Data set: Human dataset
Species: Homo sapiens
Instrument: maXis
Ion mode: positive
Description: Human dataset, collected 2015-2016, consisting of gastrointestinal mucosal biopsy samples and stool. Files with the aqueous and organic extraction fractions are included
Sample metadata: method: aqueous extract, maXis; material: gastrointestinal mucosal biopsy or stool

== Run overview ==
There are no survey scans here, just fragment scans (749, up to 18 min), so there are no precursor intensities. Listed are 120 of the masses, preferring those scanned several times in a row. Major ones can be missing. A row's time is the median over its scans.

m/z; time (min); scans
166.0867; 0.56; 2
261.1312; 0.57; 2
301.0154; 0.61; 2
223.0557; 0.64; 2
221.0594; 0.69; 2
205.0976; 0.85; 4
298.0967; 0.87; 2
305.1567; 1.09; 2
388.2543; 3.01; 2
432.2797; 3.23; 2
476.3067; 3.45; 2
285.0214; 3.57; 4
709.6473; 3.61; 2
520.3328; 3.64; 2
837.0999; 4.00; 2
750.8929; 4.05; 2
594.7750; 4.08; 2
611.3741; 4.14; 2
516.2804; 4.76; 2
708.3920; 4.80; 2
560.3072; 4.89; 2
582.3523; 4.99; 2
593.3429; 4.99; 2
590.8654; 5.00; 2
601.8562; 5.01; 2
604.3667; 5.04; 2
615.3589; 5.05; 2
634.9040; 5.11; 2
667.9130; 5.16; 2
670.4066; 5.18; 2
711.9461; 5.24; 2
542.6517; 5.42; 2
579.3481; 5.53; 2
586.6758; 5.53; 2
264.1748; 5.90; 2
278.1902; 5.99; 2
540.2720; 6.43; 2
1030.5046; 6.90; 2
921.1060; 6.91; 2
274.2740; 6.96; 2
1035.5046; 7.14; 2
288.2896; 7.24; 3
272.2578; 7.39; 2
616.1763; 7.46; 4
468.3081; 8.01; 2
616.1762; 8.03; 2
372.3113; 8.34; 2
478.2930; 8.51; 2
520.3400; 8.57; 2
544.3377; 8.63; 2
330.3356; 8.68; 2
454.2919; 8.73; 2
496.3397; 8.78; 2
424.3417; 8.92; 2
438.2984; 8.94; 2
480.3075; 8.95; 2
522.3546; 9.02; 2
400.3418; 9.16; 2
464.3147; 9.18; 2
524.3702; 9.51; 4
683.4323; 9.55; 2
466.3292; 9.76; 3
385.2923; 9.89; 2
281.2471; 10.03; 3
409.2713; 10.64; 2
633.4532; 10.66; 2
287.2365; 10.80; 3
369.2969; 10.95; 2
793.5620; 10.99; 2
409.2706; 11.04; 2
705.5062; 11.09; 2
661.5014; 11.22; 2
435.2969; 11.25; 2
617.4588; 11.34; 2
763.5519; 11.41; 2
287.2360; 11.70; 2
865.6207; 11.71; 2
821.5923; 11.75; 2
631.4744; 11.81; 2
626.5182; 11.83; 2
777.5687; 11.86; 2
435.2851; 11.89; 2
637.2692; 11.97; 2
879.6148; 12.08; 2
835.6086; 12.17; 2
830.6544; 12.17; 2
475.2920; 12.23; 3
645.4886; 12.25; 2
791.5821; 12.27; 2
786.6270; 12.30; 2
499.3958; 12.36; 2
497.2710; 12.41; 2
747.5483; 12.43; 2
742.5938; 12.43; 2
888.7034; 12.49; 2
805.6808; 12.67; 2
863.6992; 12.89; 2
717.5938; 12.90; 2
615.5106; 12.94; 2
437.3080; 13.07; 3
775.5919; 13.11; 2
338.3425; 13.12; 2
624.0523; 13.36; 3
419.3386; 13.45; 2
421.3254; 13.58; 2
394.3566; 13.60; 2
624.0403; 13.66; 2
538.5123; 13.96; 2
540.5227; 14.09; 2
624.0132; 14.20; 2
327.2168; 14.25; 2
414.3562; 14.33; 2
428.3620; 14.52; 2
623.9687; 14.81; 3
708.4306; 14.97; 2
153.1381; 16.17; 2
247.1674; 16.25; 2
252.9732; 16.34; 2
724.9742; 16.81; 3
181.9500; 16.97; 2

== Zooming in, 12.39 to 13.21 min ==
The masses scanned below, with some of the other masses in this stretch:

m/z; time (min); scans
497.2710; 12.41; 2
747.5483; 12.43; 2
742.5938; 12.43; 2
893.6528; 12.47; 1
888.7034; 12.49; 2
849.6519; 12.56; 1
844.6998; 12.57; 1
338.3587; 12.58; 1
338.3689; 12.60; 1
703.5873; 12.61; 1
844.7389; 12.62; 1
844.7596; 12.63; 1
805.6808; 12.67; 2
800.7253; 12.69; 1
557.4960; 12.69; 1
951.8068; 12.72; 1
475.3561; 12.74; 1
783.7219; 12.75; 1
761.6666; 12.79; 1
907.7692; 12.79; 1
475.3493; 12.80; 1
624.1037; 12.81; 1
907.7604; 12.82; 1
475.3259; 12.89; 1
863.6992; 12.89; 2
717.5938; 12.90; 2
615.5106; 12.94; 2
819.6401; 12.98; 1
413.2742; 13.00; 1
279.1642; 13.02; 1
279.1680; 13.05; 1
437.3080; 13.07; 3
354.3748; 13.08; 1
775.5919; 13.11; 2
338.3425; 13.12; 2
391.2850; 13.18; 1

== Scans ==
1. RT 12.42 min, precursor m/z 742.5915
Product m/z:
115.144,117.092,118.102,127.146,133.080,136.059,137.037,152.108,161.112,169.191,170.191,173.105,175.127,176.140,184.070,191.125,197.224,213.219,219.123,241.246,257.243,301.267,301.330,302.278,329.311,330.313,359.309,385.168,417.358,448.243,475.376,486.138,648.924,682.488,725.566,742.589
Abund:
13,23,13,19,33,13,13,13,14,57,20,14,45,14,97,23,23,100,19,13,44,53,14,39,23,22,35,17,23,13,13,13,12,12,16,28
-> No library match. No formula scored well. Neutral losses: NH3 to 725.566. Low-mass fragments fit 127.146 C9H19+, 117.092 C6H13O2+.

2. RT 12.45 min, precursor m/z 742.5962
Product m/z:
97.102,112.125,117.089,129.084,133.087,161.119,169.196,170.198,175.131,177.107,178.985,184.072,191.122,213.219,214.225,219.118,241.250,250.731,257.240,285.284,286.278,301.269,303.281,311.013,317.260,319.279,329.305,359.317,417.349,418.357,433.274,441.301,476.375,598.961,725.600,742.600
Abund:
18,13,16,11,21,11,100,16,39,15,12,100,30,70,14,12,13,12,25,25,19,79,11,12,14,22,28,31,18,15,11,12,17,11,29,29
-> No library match. No formula scored well. Low-mass fragments fit 169.196 C12H25+, 97.102 C7H13+.

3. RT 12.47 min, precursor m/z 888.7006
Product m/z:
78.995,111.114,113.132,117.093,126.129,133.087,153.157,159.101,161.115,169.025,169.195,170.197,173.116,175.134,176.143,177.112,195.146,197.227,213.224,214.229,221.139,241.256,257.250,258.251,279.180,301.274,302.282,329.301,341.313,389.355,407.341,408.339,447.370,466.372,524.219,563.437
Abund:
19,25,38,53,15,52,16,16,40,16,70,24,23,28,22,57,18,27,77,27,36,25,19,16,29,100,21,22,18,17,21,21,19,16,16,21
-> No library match. No formula scored well. Low-mass fragments fit 169.195 C12H25+, 113.132 C8H17+.

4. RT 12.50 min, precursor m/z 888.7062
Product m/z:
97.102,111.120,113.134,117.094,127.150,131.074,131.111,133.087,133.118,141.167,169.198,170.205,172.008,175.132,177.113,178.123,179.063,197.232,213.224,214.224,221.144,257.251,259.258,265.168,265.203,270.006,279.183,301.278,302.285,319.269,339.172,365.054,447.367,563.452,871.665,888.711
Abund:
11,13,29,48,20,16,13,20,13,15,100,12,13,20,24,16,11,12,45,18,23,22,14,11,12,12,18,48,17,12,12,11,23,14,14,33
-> Ion formula probably C57H94NO6+. Much of the strong signal is not assigned to this ion.

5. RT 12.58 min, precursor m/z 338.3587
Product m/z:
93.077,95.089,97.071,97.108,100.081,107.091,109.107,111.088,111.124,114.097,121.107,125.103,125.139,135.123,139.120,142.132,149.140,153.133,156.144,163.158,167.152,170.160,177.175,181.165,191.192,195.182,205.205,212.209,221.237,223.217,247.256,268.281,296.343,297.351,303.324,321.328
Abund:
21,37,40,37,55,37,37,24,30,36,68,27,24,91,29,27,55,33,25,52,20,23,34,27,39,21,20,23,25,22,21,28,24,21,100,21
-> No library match. No formula scored well.

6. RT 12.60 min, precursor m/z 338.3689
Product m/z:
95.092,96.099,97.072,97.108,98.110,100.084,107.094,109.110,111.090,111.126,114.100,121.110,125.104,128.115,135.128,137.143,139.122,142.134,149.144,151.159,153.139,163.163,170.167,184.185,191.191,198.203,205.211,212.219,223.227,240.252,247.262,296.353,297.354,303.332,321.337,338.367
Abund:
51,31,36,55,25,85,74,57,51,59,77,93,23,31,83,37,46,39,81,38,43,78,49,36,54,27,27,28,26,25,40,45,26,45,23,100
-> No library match. No formula scored well. Neutral losses: H2O + NH3 to 303.332.

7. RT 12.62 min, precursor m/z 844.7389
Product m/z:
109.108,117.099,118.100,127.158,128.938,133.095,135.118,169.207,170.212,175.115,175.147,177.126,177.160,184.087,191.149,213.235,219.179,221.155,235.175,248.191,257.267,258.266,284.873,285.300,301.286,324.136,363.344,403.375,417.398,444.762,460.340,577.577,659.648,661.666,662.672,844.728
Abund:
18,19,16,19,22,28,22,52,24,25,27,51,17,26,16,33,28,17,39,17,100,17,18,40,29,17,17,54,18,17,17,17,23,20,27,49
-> Ion formula probably C53H98NO6+.

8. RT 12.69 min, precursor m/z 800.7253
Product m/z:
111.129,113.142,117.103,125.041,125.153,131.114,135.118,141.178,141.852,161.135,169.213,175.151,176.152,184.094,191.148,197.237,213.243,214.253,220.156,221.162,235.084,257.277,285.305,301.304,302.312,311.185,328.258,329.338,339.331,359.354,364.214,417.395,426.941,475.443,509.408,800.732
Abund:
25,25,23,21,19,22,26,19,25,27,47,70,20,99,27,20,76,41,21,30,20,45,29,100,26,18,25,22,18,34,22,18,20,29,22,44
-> Ion formula probably C55H94NO2+. Much of the strong signal is not assigned to this ion.

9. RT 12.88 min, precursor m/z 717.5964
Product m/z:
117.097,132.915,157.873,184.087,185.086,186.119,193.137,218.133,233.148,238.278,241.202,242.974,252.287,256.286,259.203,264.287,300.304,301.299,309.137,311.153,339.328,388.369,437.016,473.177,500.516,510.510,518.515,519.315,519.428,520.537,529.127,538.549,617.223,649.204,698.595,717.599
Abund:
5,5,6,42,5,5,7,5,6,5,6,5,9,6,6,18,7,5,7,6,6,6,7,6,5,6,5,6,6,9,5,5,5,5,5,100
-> Ion formula probably C40H81N2O8+. Another ion of the same compound would help confirm this.

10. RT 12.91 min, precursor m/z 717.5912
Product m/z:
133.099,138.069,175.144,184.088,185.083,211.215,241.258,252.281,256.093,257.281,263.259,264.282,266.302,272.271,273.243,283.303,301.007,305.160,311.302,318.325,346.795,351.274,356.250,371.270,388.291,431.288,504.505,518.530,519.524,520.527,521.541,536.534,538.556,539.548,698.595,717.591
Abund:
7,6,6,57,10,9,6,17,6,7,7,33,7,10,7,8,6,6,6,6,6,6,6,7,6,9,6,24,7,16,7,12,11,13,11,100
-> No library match. Tentative formulas, best first: C40H82N2O6P+ 0.09.

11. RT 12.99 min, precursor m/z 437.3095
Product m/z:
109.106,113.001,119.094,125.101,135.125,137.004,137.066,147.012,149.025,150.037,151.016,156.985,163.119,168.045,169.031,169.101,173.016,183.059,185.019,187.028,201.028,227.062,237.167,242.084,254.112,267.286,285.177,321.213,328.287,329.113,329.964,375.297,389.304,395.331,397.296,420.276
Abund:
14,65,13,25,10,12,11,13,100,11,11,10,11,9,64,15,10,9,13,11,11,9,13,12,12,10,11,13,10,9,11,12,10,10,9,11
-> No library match. No formula scored well. Neutral losses: CH4S to 389.304. Low-mass fragments fit 169.101 C13H13+.

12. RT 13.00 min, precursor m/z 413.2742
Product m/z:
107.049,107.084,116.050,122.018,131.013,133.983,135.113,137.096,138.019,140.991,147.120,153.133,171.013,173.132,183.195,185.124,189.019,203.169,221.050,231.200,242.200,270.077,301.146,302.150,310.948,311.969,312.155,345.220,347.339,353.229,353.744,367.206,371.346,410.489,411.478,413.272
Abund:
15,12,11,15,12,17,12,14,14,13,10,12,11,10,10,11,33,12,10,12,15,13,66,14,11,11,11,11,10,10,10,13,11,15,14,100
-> Ion formula probably C20H37N4O5+. The call may need more than this one scan.

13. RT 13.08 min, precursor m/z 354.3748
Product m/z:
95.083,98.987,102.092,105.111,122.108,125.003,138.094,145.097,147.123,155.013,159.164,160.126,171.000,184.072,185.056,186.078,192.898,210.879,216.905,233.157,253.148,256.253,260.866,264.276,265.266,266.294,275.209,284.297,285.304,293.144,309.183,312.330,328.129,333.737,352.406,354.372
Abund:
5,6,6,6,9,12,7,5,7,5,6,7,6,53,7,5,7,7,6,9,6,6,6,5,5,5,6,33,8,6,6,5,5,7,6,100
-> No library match. No formula scored well. Neutral losses: C3H6 to 312.330. Low-mass fragments fit 147.123 C5H15N4O+, 102.092 C5H12NO+.

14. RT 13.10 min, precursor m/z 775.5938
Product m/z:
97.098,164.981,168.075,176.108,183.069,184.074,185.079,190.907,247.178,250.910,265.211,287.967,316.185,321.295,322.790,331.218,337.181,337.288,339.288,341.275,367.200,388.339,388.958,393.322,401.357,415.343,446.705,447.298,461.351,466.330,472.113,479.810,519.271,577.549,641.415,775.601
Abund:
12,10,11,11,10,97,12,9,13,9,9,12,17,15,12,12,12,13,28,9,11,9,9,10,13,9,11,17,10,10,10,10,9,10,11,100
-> Ion formula probably C42H84N2O8P+.
Peak assignments: 775.601 = C42H84N2O8P+ precursor | 466.330 = C23H49NO6P+ | 461.351 = C24H50N2O4P+ | 447.298 = C22H44N2O5P+ | 388.339 = C22H46NO4+ | 339.288 = C21H39O3+ | 316.185 = C12H31NO6P+ | 265.211 = C12H29N2O4+

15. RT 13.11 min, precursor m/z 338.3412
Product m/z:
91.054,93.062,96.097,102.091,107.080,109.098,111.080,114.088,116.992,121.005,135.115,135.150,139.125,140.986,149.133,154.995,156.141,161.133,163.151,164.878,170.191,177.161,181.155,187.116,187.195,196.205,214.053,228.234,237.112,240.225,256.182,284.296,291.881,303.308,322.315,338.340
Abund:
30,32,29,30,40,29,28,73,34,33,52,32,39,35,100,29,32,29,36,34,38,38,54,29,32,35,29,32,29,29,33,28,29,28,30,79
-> Ion formula probably C22H44NO+. Much of the strong signal is not assigned to this ion.

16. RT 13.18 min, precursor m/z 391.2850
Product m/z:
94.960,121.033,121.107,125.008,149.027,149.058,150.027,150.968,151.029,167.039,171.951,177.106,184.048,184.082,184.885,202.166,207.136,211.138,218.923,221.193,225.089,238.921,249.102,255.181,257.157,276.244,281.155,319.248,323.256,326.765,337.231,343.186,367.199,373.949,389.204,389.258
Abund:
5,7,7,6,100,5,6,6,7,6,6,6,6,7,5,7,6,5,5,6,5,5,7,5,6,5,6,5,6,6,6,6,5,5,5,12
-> Ion formula probably C24H39O4+. Much of the strong signal is not assigned to this ion.

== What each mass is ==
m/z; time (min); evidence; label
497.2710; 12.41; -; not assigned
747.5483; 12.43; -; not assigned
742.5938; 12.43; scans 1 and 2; not assigned
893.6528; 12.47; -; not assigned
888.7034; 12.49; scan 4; tentatively C57H94NO6+ (the spectrum may be mixed)
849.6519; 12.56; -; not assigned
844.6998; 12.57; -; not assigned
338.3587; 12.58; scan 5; not assigned
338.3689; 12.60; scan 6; not assigned
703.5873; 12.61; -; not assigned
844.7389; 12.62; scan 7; tentatively C53H98NO6+
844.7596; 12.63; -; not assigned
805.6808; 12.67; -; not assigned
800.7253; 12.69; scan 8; tentatively C55H94NO2+ (the spectrum may be mixed)
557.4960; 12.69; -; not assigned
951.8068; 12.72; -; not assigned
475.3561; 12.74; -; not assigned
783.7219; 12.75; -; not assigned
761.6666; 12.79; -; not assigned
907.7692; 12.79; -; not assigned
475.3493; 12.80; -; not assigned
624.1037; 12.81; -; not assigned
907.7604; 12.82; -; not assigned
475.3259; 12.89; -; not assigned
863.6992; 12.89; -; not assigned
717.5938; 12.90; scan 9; tentatively C40H81N2O8+
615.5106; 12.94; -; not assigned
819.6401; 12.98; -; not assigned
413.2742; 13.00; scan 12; tentatively C20H37N4O5+
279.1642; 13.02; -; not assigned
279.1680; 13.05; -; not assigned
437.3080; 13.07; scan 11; not assigned
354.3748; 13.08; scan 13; not assigned
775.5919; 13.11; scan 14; tentatively C42H84N2O8P+
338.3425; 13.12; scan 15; tentatively C22H44NO+ (the spectrum may be mixed)
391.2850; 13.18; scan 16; tentatively C24H39O4+ (the spectrum may be mixed)